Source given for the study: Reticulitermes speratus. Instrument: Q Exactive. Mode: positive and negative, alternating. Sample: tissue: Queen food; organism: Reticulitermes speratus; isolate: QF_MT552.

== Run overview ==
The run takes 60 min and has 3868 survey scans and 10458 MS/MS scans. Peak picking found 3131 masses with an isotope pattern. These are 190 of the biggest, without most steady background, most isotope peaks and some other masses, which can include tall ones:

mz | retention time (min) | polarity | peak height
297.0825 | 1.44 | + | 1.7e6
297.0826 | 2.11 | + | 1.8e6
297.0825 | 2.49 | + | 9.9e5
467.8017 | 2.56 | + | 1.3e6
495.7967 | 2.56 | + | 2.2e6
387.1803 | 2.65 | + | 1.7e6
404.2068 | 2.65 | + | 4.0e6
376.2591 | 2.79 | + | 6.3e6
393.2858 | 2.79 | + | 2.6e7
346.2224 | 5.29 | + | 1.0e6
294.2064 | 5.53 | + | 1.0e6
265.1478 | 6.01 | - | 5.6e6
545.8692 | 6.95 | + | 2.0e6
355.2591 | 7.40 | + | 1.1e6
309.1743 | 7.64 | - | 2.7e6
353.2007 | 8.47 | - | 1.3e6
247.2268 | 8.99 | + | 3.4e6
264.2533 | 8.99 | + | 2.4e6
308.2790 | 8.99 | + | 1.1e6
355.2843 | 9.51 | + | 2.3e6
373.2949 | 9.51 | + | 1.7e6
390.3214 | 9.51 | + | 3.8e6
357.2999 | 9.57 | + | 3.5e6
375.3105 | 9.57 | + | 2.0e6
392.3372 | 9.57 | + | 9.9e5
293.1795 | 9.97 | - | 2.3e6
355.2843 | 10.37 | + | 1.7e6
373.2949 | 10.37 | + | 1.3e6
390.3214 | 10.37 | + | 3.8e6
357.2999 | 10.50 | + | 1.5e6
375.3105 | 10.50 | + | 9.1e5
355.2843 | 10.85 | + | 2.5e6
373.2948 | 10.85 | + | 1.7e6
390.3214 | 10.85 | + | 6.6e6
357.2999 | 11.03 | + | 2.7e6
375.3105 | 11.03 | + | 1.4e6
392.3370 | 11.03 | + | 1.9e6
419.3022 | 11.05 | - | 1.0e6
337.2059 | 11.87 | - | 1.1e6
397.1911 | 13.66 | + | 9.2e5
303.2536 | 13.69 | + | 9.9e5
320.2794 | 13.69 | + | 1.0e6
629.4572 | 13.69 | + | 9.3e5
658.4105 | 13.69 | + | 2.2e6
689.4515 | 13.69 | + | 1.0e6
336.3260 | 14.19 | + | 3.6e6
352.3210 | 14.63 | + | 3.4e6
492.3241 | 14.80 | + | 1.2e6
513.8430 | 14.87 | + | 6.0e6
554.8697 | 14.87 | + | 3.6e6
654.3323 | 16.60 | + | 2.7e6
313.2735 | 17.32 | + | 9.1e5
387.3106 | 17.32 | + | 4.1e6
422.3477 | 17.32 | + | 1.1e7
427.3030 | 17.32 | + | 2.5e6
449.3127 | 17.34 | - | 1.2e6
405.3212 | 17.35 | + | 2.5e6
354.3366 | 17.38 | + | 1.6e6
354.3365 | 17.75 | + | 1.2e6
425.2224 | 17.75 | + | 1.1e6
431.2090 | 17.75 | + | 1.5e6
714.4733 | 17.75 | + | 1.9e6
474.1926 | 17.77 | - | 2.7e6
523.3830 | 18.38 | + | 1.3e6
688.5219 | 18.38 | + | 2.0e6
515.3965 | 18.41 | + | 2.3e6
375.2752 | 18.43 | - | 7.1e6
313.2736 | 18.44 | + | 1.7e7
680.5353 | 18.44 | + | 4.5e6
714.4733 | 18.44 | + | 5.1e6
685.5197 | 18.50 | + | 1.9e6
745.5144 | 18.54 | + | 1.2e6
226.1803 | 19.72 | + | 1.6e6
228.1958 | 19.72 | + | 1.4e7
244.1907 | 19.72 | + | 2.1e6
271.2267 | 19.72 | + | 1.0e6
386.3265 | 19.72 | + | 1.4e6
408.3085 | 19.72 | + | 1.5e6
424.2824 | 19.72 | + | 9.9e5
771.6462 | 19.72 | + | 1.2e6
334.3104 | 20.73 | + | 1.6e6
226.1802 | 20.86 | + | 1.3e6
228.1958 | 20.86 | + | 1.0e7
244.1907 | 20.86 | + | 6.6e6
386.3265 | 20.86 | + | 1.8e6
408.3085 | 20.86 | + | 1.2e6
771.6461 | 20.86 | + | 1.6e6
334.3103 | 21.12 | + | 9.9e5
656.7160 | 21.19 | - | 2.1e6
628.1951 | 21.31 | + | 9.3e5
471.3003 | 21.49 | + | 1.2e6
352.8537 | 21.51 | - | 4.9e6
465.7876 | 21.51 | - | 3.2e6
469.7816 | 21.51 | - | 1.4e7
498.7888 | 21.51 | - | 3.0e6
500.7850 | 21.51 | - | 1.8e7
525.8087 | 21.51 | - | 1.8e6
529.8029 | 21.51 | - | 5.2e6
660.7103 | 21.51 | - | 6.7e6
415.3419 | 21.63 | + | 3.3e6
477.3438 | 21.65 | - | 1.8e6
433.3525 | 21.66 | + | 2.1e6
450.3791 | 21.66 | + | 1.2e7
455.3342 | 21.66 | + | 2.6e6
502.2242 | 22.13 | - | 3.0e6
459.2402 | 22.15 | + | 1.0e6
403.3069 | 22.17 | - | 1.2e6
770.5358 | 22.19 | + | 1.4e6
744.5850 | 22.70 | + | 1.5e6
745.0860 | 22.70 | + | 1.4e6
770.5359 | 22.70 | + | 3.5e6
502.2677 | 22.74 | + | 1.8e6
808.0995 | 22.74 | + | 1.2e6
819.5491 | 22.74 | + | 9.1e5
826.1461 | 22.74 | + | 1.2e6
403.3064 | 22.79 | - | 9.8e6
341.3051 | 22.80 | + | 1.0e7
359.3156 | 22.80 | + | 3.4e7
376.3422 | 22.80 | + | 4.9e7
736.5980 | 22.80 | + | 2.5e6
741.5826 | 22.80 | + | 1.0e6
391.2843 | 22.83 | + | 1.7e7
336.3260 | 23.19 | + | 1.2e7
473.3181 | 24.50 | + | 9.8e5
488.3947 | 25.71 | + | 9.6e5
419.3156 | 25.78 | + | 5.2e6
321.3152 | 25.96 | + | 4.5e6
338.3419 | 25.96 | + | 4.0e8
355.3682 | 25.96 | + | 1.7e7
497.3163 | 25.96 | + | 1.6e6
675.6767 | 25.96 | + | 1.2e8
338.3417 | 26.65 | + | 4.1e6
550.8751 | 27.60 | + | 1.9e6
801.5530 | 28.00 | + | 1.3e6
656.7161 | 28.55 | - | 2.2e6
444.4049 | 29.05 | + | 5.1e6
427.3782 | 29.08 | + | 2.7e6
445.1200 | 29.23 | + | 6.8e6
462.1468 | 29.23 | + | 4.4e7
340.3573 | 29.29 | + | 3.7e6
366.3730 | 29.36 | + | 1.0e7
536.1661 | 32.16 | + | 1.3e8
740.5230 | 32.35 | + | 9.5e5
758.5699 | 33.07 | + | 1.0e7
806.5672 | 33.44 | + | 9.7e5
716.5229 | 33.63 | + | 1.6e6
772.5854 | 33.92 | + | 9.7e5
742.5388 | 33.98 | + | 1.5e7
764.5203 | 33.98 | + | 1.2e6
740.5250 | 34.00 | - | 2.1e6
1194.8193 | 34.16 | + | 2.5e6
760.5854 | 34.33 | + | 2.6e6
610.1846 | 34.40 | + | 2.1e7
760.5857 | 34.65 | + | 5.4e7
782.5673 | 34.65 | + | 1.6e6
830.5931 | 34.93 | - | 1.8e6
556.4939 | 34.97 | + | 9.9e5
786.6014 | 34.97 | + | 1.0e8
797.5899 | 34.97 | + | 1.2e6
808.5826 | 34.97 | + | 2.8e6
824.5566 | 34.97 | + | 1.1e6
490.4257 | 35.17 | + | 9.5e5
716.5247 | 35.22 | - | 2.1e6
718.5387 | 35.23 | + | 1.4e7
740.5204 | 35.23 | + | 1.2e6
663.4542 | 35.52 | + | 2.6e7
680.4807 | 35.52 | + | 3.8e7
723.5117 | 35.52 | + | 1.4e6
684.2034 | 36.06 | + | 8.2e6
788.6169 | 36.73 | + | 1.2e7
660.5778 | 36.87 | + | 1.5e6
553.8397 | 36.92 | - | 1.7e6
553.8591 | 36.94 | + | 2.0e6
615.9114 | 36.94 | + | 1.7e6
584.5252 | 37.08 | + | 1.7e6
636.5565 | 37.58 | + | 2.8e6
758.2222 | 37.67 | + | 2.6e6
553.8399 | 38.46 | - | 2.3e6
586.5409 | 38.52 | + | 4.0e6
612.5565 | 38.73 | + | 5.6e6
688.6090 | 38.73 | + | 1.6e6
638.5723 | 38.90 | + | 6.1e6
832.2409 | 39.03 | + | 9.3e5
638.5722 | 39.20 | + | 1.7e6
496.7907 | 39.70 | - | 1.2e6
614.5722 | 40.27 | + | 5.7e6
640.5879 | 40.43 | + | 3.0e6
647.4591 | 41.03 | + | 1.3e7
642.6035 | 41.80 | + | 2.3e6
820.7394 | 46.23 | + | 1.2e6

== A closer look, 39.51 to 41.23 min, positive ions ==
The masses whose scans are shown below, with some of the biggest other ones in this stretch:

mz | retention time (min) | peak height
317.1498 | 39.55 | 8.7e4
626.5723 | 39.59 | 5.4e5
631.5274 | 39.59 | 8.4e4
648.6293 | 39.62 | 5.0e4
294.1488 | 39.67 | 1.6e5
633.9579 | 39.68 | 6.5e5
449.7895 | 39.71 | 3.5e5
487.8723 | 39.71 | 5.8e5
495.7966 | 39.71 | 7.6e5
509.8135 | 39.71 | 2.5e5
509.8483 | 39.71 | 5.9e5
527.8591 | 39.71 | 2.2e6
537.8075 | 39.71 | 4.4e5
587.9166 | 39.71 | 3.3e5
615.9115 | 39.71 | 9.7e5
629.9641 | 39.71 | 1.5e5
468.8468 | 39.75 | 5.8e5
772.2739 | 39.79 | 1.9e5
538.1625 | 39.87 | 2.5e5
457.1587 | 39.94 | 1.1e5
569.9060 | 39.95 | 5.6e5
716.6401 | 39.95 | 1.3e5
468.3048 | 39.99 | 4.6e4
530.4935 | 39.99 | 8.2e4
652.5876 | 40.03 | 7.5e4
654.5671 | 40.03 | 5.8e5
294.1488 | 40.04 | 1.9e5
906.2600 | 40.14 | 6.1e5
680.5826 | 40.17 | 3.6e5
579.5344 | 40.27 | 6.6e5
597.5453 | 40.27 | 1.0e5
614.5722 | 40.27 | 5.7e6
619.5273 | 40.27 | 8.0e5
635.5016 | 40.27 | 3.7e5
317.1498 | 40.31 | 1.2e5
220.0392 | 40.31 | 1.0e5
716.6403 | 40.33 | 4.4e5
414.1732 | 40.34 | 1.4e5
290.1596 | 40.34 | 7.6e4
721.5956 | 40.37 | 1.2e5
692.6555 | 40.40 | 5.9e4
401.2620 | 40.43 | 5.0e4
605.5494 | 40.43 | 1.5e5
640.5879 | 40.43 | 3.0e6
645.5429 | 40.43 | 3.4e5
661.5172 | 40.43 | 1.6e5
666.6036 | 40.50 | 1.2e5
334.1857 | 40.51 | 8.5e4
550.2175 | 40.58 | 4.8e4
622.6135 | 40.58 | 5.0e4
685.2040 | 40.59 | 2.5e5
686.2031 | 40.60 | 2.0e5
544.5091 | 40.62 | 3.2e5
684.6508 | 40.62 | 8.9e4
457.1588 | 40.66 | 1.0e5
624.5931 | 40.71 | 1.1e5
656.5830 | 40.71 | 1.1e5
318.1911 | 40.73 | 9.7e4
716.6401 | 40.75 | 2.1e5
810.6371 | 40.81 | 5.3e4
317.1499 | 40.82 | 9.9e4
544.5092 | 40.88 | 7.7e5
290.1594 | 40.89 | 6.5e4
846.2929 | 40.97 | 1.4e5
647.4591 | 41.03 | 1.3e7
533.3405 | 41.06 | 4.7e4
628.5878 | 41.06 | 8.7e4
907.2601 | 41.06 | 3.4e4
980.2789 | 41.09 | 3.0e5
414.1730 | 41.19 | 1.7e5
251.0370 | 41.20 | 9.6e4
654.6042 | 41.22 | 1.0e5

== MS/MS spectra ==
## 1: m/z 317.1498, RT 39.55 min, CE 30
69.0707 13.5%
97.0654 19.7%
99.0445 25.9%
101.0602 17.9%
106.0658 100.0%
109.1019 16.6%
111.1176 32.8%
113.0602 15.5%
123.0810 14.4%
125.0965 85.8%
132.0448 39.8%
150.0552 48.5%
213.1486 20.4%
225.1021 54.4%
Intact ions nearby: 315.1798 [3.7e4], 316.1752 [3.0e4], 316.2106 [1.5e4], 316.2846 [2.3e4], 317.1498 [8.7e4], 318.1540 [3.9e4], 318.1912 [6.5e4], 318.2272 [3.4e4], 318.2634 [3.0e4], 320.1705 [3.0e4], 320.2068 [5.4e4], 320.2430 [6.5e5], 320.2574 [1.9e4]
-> No annotation.

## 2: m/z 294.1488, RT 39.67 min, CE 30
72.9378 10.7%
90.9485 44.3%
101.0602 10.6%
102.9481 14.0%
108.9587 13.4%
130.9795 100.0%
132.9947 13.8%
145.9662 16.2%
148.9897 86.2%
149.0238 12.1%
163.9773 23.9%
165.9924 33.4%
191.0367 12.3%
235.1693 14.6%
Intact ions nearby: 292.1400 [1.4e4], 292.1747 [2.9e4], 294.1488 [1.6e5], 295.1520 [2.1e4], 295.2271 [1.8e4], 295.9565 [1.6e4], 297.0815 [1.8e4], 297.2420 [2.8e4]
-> Probably not a sample metabolite as such: iron adduct ion, FeC12H30O4+.

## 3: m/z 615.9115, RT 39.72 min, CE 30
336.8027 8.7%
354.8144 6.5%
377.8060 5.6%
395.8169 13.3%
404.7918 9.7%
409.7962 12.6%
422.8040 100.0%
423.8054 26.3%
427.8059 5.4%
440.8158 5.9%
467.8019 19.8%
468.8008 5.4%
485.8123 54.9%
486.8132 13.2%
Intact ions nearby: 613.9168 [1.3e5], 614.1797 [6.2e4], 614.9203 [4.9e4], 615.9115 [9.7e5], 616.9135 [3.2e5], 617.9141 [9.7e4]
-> Likely inorganic or metal-containing ion.

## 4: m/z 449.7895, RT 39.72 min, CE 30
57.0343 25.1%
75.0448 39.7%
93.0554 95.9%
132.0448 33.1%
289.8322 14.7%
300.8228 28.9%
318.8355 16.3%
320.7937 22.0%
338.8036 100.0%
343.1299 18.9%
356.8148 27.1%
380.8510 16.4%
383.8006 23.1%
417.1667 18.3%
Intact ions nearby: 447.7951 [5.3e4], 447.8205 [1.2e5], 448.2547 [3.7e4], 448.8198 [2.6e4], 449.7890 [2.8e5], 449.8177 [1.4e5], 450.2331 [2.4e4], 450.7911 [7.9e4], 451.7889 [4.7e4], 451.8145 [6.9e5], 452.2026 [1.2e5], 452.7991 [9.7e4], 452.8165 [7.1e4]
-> Not annotated.

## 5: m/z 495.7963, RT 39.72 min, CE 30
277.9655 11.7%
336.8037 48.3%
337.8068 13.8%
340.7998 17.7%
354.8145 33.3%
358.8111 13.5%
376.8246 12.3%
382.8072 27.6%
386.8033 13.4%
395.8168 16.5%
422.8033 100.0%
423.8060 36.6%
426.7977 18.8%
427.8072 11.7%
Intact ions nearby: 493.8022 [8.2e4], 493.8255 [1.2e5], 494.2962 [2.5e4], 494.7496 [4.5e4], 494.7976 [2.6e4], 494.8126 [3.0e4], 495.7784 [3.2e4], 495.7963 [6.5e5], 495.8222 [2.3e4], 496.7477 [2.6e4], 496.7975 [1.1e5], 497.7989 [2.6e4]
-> Likely inorganic or metal-containing ion.

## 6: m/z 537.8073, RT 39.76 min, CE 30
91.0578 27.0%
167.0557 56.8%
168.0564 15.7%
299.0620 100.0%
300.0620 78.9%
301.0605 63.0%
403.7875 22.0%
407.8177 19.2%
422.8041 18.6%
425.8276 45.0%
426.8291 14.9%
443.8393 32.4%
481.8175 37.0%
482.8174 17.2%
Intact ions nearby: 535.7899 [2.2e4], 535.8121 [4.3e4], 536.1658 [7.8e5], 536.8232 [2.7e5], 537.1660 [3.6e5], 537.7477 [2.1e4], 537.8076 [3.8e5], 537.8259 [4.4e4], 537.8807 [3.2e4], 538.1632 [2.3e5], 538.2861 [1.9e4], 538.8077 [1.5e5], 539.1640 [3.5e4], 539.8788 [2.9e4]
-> Likely siloxane background ion. The spectrum may be mixed.

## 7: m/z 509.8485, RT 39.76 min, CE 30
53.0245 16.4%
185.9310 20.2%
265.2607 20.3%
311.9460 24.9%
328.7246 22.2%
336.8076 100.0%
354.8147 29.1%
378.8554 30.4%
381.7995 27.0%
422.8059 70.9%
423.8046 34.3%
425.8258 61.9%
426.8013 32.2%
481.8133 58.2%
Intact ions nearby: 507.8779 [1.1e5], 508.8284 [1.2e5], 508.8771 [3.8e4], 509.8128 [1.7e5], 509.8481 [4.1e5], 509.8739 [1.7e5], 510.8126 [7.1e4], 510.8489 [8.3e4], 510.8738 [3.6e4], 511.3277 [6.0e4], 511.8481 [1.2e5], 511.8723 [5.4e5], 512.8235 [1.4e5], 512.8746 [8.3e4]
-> Likely inorganic or metal-containing ion.

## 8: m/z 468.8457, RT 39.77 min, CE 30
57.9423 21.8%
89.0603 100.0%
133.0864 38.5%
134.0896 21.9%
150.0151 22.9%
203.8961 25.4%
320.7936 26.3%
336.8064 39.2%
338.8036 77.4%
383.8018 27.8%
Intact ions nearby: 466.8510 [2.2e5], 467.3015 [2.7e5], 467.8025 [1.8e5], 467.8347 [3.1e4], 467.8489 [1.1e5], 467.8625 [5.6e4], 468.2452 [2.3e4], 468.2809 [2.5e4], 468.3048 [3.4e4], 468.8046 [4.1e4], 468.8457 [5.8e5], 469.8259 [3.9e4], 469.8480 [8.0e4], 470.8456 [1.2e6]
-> Unknown.

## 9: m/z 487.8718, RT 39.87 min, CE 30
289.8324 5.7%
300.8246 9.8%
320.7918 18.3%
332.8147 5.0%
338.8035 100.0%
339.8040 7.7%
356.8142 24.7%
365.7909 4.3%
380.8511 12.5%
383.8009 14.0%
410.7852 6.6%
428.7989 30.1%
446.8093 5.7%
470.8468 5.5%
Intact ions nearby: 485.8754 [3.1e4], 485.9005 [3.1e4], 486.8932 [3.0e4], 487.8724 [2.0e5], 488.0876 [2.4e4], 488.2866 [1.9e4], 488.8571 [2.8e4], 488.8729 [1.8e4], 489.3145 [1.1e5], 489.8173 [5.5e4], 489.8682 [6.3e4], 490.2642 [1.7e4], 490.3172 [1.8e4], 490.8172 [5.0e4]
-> Likely inorganic or metal-containing ion.

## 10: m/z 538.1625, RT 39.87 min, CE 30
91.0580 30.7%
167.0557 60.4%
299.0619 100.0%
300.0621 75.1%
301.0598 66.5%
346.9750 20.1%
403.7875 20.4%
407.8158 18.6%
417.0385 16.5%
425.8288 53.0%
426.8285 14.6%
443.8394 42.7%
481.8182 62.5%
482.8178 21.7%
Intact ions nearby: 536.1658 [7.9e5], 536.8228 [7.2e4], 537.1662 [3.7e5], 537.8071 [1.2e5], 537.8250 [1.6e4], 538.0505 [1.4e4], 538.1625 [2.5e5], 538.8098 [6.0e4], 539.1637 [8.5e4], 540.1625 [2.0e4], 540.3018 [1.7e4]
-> No confident match or formula.

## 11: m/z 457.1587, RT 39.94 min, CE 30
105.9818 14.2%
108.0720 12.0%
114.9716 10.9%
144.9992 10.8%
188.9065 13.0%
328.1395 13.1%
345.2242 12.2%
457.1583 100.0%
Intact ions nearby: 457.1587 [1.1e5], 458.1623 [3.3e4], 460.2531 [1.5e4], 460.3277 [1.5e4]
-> Tentative composition C21H26N2NaO8+. This ion alone may not settle the call.

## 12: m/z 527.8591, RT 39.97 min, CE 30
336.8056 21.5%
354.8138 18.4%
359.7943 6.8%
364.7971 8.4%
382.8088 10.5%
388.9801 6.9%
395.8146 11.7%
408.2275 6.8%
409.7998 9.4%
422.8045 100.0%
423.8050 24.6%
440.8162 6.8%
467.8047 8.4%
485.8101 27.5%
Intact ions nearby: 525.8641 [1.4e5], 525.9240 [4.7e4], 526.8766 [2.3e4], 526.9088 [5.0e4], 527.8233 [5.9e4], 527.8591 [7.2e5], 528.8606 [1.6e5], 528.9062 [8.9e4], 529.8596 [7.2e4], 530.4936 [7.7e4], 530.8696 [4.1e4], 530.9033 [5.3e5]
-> Likely inorganic or metal-containing ion.

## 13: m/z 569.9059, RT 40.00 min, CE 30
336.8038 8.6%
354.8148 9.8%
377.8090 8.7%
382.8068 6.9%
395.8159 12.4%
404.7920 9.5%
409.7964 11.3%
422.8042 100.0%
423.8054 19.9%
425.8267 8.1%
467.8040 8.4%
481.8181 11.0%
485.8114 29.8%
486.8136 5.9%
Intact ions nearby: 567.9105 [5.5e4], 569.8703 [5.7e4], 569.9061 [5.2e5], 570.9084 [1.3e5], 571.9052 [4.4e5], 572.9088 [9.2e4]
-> Likely inorganic or metal-containing ion.

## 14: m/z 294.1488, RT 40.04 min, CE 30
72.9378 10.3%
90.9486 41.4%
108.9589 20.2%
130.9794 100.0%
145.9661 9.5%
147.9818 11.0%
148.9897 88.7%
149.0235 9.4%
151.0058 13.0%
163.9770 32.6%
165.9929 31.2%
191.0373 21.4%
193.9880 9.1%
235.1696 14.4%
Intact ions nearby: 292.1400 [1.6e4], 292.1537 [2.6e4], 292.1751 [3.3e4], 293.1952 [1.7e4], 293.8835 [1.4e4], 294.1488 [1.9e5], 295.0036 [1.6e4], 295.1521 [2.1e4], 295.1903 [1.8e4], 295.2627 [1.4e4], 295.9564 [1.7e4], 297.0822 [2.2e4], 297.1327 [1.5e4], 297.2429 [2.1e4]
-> Probably not a sample metabolite as such: iron adduct ion, FeC12H30O4+.

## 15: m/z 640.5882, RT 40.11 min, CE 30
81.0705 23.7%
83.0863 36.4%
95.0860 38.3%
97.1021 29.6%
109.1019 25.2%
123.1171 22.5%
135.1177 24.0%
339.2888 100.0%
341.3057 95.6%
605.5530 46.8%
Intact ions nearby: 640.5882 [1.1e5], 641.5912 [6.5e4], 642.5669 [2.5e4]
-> diacylglycerol; DG 18:0_18:1; C39H74O5; [M+NH4]+.
Peaks:
- m/z 81.0705 C6H9+
- m/z 83.0863 C6H11+
- m/z 95.0860 C7H11+
- m/z 97.1021 C7H13+
- m/z 109.1019 C8H13+
- m/z 123.1171 C9H15+
- m/z 135.1177 C10H15+
- m/z 341.3057 C21H41O3+
- m/z 605.5530 C39H73O4+ (H2O + NH3 lost)

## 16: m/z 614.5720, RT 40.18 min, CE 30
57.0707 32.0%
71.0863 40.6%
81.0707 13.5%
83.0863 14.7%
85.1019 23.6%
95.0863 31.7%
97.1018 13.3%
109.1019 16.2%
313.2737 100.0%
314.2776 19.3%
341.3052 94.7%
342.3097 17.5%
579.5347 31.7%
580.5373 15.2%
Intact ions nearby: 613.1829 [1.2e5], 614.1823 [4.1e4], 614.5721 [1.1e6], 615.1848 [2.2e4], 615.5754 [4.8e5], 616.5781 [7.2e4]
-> DG 16:0_18:0, C37H72O5, [M+NH4]+; diacylglycerol by its class-specific fragments.
Peaks:
- m/z 57.0707 C4H9+
- m/z 71.0863 C5H11+
- m/z 81.0707 C6H9+
- m/z 83.0863 C6H11+
- m/z 85.1019 C6H13+
- m/z 95.0863 C7H11+
- m/z 97.1018 C7H13+
- m/z 109.1019 C8H13+
- m/z 313.2737 C19H37O3+
- m/z 341.3052 C21H41O3+
- m/z 579.5347 C37H71O4+ (H2O + NH3 lost)

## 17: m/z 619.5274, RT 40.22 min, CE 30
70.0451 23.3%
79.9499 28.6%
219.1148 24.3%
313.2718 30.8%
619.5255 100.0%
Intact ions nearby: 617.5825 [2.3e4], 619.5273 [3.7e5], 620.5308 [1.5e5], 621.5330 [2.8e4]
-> Comes out with scan 16, and together they fit one molecule, C37H72O5, as [M+NH4]+ there and [M+Na]+ here. So this ion is probably C37H72NaO5+.

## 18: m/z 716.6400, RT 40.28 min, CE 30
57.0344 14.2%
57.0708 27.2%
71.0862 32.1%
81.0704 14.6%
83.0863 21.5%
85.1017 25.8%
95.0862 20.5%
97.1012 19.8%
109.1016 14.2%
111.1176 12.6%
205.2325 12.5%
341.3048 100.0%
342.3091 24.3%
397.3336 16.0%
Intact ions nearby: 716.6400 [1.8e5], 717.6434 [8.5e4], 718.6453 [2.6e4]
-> Likely formula C42H82O7 ([M+NH4]+, ion C42H86NO7+). Class: Glycerolipids.
Peaks:
- m/z 57.0344 C3H5O+
- m/z 57.0708 C4H9+
- m/z 71.0862 C5H11+
- m/z 81.0704 C6H9+
- m/z 83.0863 C6H11+
- m/z 85.1017 C6H13+
- m/z 95.0862 C7H11+
- m/z 97.1012 C7H13+
- m/z 109.1016 C8H13+
- m/z 111.1176 C8H15+
Structure candidates for C42H82O7 [M+NH4]+, most likely first:
- CCCCCCCCCCCCCCCCCC(=O)OCC(COCC(O)CO)OC(=O)CCCCCCCCCCCCCCCCC (16%)
- CCCCCCCCCCCCCCCCCC(=O)OCC(COC(=O)CCCCCCCCCCCCCCCCC)OCC(O)CO (in silico) (6%)
- CCCCCCCCCCCCCCCCCC(=O)OCC(O)COCC(CO)OC(=O)CCCCCCCCCCCCCCCCC (5%)
- CC(C)CCCCCCCCCCCCCCC(=O)OCC(O)COCC(O)COC(=O)CCCCCCCCCCCCCCC(C)C (5%)
- CCCCCCCCCCCCCCCCCC(=O)OCC(O)COCC(O)COC(=O)CCCCCCCCCCCCCCCCC (4%)
- other (64%)

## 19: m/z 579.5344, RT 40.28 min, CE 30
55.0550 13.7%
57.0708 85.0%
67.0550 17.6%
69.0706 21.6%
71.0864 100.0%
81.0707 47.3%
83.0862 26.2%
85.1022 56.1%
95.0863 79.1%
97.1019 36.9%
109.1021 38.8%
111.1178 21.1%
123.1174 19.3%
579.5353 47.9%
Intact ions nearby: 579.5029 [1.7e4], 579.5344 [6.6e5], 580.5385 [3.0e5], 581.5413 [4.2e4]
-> Comes out with scan 16, and together they fit one molecule, C37H72O5, as [M+NH4]+ there and [M+H-H2O]+ here. So this ion is probably C37H71O4+.
Peaks:
- m/z 55.0550 C4H7+
- m/z 57.0708 C4H9+
- m/z 67.0550 C5H7+
- m/z 69.0706 C5H9+
- m/z 71.0864 C5H11+
- m/z 81.0707 C6H9+
- m/z 83.0862 C6H11+
- m/z 85.1022 C6H13+
- m/z 95.0863 C7H11+
- m/z 97.1019 C7H13+
- m/z 109.1021 C8H13+
- m/z 111.1178 C8H15+
- m/z 123.1174 C9H15+
- m/z 579.5353 precursor

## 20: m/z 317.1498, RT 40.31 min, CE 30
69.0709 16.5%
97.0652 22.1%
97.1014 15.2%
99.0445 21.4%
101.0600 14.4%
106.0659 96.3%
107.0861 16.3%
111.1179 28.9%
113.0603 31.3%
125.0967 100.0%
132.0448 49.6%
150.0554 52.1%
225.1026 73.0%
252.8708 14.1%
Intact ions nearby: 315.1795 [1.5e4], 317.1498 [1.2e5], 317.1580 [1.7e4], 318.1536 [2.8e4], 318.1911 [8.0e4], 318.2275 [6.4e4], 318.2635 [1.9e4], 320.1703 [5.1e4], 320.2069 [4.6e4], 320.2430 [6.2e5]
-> Candidate ion formulas, none certain: C17H21N2O4+, score 0.72. If right, neutral C17H20N2O4, [M+H]+. Under C17H21N2O4+: assigned product ions: 225.1026 C14H13N2O+, 150.0554 C8H8NO2+, 132.0448 C8H6NO+, 125.0967 C8H13O+, 113.0603 C6H9O2+, 111.1179 C8H15+, 107.0861 C8H11+, 106.0659 C7H8N+, 101.0600 C5H9O2+, 99.0445 C5H7O2+, 97.1014 C7H13+, 97.0652 C6H9O+, 69.0709 C5H9+.

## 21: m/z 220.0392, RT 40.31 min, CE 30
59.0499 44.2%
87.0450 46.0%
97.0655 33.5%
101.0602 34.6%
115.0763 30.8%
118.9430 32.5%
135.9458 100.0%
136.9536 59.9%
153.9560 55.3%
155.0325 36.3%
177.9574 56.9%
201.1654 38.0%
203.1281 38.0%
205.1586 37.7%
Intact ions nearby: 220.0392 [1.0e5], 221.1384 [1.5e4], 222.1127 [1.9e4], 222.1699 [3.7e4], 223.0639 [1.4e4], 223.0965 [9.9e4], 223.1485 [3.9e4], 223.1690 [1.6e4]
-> No confident match or formula.

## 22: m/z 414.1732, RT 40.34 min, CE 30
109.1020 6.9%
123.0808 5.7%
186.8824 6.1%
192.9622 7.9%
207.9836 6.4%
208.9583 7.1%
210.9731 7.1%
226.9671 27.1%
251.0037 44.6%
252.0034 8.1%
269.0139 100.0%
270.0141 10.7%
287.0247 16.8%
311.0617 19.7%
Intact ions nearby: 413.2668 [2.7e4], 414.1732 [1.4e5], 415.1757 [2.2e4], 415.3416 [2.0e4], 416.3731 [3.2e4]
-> Probably not a sample metabolite as such: iron adduct ion, FeC16H38O6S+.

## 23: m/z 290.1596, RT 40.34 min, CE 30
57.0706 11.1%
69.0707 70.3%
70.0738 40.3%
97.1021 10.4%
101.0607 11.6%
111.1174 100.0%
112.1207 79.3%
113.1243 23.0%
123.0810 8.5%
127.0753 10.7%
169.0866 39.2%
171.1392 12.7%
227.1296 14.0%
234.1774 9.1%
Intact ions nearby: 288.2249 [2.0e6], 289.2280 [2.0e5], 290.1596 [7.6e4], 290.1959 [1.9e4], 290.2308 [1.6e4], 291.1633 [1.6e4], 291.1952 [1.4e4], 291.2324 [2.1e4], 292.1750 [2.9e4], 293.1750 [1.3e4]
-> Tentative composition C13H24NO6+.
Peaks:
- m/z 57.0706 C4H9+
- m/z 69.0707 C5H9+
- m/z 97.1021 C7H13+ (C6H11NO6 lost)
- m/z 101.0607 C5H9O2+ (C8H15NO4 lost)
- m/z 111.1174 C8H15+ (C5H9NO6 lost)
- m/z 123.0810 C8H11O+ (C5H13NO5 lost)
- m/z 127.0753 C7H11O2+ (C6H13NO4 lost)
- m/z 169.0866 C9H13O3+ (C4H11NO3 lost)
- m/z 171.1392 C10H19O2+ (C3H5NO4 lost)

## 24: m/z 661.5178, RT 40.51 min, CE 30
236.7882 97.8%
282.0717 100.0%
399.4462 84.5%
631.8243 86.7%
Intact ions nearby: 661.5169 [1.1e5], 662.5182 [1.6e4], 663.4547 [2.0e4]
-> This mass peaks at the same time as that of scan 15, and the two masses fit one molecule, C39H74O5, as [M+NH4]+ there and [M+K]+ here. The ion is then C39H74KO5+.

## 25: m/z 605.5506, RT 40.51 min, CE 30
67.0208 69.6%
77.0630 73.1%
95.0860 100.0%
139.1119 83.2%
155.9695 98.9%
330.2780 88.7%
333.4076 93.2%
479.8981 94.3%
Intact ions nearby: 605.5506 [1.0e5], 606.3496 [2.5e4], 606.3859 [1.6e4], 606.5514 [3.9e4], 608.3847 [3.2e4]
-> Tentative composition C39H73O4+.

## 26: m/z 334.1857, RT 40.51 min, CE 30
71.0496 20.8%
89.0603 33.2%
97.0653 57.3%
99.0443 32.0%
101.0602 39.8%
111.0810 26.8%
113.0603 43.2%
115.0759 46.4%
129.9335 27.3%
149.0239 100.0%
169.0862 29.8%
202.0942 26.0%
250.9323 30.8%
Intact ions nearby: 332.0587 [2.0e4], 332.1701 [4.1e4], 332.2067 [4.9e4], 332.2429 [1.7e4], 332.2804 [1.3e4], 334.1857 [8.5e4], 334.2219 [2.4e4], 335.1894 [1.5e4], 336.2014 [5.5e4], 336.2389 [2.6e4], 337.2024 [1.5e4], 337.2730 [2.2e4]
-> Unassigned.

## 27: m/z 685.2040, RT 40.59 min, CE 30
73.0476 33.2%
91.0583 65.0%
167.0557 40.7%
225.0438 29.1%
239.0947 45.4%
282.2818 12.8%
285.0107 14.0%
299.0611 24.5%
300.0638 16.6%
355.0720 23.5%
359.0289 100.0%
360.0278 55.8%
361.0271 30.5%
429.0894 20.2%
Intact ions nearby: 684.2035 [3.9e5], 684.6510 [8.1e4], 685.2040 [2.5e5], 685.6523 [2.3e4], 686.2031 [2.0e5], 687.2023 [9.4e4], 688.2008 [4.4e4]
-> Likely siloxane background ion.

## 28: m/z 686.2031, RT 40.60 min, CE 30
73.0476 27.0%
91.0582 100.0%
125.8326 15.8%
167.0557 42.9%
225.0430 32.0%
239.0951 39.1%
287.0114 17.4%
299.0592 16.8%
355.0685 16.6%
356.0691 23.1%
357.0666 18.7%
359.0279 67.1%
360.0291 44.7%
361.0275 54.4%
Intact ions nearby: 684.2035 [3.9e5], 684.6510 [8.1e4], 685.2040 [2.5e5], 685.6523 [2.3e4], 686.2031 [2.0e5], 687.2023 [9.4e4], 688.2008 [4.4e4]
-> Likely siloxane background ion.

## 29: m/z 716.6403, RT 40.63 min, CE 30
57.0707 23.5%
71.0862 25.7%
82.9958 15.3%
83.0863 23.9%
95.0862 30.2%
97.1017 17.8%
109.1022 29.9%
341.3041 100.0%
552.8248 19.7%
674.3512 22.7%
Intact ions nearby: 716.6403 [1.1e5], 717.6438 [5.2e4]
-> Likely formula C42H82O7 ([M+NH4]+, ion C42H86NO7+).

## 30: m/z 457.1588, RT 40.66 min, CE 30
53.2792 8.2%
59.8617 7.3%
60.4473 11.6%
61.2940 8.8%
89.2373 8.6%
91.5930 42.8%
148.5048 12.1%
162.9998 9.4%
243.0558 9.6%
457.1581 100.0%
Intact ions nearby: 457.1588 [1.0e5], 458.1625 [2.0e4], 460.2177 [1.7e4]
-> The ion is C21H26N2NaO8+. This ion alone may not settle the call.

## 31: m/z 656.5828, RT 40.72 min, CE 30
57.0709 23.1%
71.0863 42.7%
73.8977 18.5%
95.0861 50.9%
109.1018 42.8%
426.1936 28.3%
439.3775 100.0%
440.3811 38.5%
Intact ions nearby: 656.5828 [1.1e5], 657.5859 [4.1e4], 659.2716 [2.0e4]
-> Level 3: TG 36:0 | C39H74O6 | [M+NH4]+.
Peaks:
- m/z 57.0709 C4H9+
- m/z 71.0863 C5H11+
- m/z 95.0861 C7H11+
- m/z 109.1018 C8H13+

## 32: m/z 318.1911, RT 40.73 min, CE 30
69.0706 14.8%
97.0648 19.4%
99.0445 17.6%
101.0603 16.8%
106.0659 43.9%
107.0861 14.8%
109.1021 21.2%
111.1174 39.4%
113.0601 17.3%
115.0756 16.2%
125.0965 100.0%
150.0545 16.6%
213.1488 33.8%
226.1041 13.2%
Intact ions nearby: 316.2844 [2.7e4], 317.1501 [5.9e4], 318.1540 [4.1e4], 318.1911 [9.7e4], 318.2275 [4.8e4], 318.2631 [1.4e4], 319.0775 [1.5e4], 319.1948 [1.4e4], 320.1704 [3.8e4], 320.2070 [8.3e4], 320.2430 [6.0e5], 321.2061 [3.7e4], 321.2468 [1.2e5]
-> Tentative composition C15H28NO6+. The spectrum may be mixed.
Peaks:
- m/z 69.0706 C5H9+
- m/z 97.0648 C6H9O+
- m/z 99.0445 C5H7O2+
- m/z 101.0603 C5H9O2+
- m/z 107.0861 C8H11+
- m/z 109.1021 C8H13+
- m/z 111.1174 C8H15+
- m/z 113.0601 C6H9O2+
- m/z 115.0756 C6H11O2+
- m/z 125.0965 C8H13O+ (C7H15NO5 lost)
- m/z 150.0545 C8H8NO2+
- m/z 213.1488 C12H21O3+ (C3H7NO3 lost)

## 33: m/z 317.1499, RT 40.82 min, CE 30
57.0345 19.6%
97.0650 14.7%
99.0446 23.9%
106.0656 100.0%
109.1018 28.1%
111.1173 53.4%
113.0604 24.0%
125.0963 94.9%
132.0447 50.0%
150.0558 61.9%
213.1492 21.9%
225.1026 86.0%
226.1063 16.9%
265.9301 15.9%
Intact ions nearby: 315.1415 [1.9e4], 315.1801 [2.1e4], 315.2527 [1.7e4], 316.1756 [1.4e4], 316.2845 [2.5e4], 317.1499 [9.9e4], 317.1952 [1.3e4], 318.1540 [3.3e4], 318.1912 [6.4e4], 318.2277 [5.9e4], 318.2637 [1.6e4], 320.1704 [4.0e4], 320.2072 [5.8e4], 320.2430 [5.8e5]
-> Candidate ion formulas, none certain: C17H21N2O4+, score 0.61. If right, neutral C17H20N2O4, [M+H]+. Under C17H21N2O4+: assigned ions: 225.1026 C14H13N2O+, 150.0558 C8H8NO2+, 132.0447 C8H6NO+, 125.0963 C8H13O+, 113.0604 C6H9O2+, 111.1173 C8H15+, 109.1018 C8H13+, 106.0656 C7H8N+, 99.0446 C5H7O2+, 97.0650 C6H9O+, 57.0345 C3H5O+.

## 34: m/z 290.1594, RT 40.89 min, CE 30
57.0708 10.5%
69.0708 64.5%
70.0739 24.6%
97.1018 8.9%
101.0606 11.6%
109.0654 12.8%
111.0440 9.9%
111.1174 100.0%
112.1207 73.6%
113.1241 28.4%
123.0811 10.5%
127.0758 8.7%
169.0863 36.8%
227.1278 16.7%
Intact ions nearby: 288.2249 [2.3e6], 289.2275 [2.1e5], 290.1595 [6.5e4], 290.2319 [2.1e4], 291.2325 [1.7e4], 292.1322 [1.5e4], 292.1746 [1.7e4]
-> Tentative composition C13H24NO6+.
Peaks:
- m/z 57.0708 C4H9+
- m/z 69.0708 C5H9+
- m/z 97.1018 C7H13+ (C6H11NO6 lost)
- m/z 101.0606 C5H9O2+ (C8H15NO4 lost)
- m/z 109.0654 C7H9O+ (C6H15NO5 lost)
- m/z 111.0440 C6H7O2+ (C7H17NO4 lost)
- m/z 111.1174 C8H15+ (C5H9NO6 lost)
- m/z 123.0811 C8H11O+ (C5H13NO5 lost)
- m/z 127.0758 C7H11O2+ (C6H13NO4 lost)
- m/z 169.0863 C9H13O3+ (C4H11NO3 lost)
- m/z 227.1278 C12H19O4+ (CH5NO2 lost)

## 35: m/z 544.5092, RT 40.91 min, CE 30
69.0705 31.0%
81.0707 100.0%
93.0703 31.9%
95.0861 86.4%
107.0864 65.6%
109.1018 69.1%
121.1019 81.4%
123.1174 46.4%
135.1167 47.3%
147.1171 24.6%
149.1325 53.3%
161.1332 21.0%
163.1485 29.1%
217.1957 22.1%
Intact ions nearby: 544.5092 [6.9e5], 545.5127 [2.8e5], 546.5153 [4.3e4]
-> Likely formula C36H62O2 ([M+NH4]+, ion C36H66NO2+).
Peaks:
- m/z 69.0705 C5H9+
- m/z 81.0707 C6H9+
- m/z 93.0703 C7H9+
- m/z 95.0861 C7H11+
- m/z 107.0864 C8H11+
- m/z 109.1018 C8H13+
- m/z 121.1019 C9H13+
- m/z 123.1174 C9H15+
- m/z 135.1167 C10H15+
- m/z 147.1171 C11H15+
- m/z 149.1325 C11H17+
- m/z 161.1332 C12H17+
- m/z 163.1485 C12H19+
- m/z 217.1957 C16H25+

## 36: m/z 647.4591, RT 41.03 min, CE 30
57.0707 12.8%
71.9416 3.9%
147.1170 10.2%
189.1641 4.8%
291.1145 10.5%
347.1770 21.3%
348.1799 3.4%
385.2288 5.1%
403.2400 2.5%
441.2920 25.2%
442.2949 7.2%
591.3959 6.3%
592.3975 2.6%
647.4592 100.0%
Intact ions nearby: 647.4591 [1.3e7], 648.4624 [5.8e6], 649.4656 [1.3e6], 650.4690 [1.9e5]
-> Tentatively Irgafos 168, CC(C)(C)c1ccc(OP(Oc2ccc(C(C)(C)C)cc2C(C)(C)C)Oc2ccc(C(C)(C)C)cc2C(C)(C)C)c(C(C)(C)C)c1 (C42H63O3P, [M+H]+). Class: Benzene and substituted derivatives.
Peaks:
- m/z 57.0707 C4H9+
- m/z 147.1170 C11H15+
- m/z 189.1641 C14H21+
- m/z 291.1145 C16H20O3P+
- m/z 403.2400 C24H36O3P+
- m/z 647.4592 precursor
Structure candidates for C42H63O3P [M+H]+, most likely first:
- Irgafos 168, CC(C)(C)c1ccc(OP(Oc2ccc(C(C)(C)C)cc2C(C)(C)C)Oc2ccc(C(C)(C)C)cc2C(C)(C)C)c(C(C)(C)C)c1 (60%)
- tris(3,5-ditert-butylphenyl) phosphite, CC(C)(C)c1cc(OP(Oc2cc(C(C)(C)C)cc(C(C)(C)C)c2)Oc2cc(C(C)(C)C)cc(C(C)(C)C)c2)cc(C(C)(C)C)c1 (4%)
- other (36%)

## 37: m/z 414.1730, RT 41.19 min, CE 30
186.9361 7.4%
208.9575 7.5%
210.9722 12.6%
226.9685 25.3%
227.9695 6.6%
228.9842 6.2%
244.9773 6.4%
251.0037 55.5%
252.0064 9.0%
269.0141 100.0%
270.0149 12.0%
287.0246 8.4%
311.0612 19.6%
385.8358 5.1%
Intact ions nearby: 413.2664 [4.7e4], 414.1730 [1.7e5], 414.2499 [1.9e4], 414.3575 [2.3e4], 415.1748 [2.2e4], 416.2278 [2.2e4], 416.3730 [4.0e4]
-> Probably not a sample metabolite as such: iron adduct ion, FeC16H38O6S+.

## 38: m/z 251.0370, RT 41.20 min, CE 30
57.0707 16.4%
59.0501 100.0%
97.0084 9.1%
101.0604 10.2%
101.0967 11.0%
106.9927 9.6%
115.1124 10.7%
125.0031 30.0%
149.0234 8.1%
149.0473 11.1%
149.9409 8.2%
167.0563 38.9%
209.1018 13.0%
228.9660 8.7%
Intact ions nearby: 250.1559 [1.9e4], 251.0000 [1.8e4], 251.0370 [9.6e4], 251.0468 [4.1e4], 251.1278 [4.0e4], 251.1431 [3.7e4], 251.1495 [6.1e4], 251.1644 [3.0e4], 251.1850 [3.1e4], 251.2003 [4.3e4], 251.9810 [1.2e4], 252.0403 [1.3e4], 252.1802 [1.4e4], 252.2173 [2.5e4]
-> Not annotated. The spectrum may be mixed.

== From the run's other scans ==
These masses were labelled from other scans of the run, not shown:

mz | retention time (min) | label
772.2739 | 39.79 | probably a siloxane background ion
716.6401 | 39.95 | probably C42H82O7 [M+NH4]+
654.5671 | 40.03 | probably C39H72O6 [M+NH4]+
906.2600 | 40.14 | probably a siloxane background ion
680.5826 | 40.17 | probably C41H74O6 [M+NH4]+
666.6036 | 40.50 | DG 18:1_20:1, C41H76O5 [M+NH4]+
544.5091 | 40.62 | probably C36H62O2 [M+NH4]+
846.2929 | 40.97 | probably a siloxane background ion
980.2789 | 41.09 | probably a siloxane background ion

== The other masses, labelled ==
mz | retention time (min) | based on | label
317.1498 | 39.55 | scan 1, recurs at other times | not assigned (perhaps background, or a peak's tail)
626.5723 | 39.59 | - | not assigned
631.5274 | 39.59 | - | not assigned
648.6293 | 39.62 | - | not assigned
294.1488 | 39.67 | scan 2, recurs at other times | probably an iron adduct ion (perhaps background, or a peak's tail)
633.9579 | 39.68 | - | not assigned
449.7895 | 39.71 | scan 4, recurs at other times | not assigned (perhaps background, or a peak's tail)
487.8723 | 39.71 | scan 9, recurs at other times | probably an inorganic or metal-containing ion (perhaps background, or a peak's tail)
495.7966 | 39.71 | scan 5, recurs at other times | probably an inorganic or metal-containing ion (perhaps background, or a peak's tail)
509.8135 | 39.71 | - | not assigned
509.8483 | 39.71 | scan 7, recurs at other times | probably an inorganic or metal-containing ion (perhaps background, or a peak's tail)
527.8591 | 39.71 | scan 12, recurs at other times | probably an inorganic or metal-containing ion (perhaps background, or a peak's tail)
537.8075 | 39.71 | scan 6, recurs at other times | probably a siloxane background ion (perhaps background, or a peak's tail)
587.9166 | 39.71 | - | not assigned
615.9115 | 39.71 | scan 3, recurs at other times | probably an inorganic or metal-containing ion (perhaps background, or a peak's tail)
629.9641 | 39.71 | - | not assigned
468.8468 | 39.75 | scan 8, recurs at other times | not assigned (perhaps background, or a peak's tail)
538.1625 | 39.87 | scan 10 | not assigned
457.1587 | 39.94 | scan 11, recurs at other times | tentatively C21H26N2NaO8+ (perhaps background, or a peak's tail)
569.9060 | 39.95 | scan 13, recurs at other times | probably an inorganic or metal-containing ion (perhaps background, or a peak's tail)
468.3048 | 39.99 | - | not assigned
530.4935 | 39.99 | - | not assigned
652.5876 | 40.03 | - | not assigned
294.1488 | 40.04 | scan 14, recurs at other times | probably an iron adduct ion (perhaps background, or a peak's tail)
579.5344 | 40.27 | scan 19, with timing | probably [M+H-H2O]+ of the molecule that gives 614.5722 (DG 16:0_18:0)
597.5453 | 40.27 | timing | probably [M+H]+ of the molecule that gives 614.5722 (DG 16:0_18:0)
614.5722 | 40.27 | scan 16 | DG 16:0_18:0, C37H72O5 [M+NH4]+
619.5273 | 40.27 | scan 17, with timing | probably [M+Na]+ of the molecule that gives 614.5722 (DG 16:0_18:0)
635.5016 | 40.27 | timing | probably [M+K]+ of the molecule that gives 614.5722 (DG 16:0_18:0)
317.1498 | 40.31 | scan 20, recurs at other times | not assigned (perhaps background, or a peak's tail)
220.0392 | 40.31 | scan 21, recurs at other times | not assigned (perhaps background, or a peak's tail)
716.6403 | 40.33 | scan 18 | probably C42H82O7 [M+NH4]+
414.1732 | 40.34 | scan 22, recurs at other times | probably an iron adduct ion (perhaps background, or a peak's tail)
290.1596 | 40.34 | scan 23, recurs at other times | tentatively C13H24NO6+ (perhaps background, or a peak's tail)
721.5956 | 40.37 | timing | probably [M+Na]+ of the molecule that gives 716.6403 (C42H82O7)
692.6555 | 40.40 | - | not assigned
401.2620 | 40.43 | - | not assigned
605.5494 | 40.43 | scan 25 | tentatively C39H73O4+
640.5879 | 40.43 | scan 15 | DG 18:0_18:1, C39H74O5 [M+NH4]+
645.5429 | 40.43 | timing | probably [M+Na]+ of the molecule that gives 640.5879 (DG 18:0_18:1)
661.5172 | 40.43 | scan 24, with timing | probably [M+K]+ of the molecule that gives 640.5879 (DG 18:0_18:1)
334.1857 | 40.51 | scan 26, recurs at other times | not assigned (perhaps background, or a peak's tail)
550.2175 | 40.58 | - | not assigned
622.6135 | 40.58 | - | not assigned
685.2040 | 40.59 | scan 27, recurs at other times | probably a siloxane background ion (perhaps background, or a peak's tail)
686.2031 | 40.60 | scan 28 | probably a siloxane background ion
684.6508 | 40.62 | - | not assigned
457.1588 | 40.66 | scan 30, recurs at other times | probably C21H26N2NaO8+ (perhaps background, or a peak's tail)
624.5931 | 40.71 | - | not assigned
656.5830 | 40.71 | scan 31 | TG 36:0, C39H74O6 [M+NH4]+
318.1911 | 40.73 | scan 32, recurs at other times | tentatively C15H28NO6+ (the spectrum may be mixed) (perhaps background, or a peak's tail)
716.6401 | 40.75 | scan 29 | probably C42H82O7 [M+NH4]+
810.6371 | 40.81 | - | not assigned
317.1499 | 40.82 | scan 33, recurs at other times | not assigned (perhaps background, or a peak's tail)
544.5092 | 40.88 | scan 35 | probably C36H62O2 [M+NH4]+
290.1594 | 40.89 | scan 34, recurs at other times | tentatively C13H24NO6+ (perhaps background, or a peak's tail)
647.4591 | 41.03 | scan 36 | tentatively Irgafos 168, C42H63O3P [M+H]+, usually a lab contaminant
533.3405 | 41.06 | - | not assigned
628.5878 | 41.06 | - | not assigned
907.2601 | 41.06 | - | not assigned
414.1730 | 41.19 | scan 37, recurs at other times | probably an iron adduct ion (perhaps background, or a peak's tail)
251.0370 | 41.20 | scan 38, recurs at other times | not assigned (perhaps background, or a peak's tail)
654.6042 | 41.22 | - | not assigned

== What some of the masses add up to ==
- At 40.27 min, 5 masses probably come from one molecule, DG 16:0_18:0 (C37H72O5): 614.5722 [M+NH4]+, 597.5453 [M+H]+, 619.5273 [M+Na]+, 635.5016 [M+K]+ and 579.5344 [M+H-H2O]+.
- At 40.33 min, 2 masses probably come from one molecule, C42H82O7: 716.6403 [M+NH4]+ and 721.5956 [M+Na]+.
- At 40.43 min, 3 masses probably come from one molecule, DG 18:0_18:1 (C39H74O5): 640.5879 [M+NH4]+, 645.5429 [M+Na]+ and 661.5172 [M+K]+.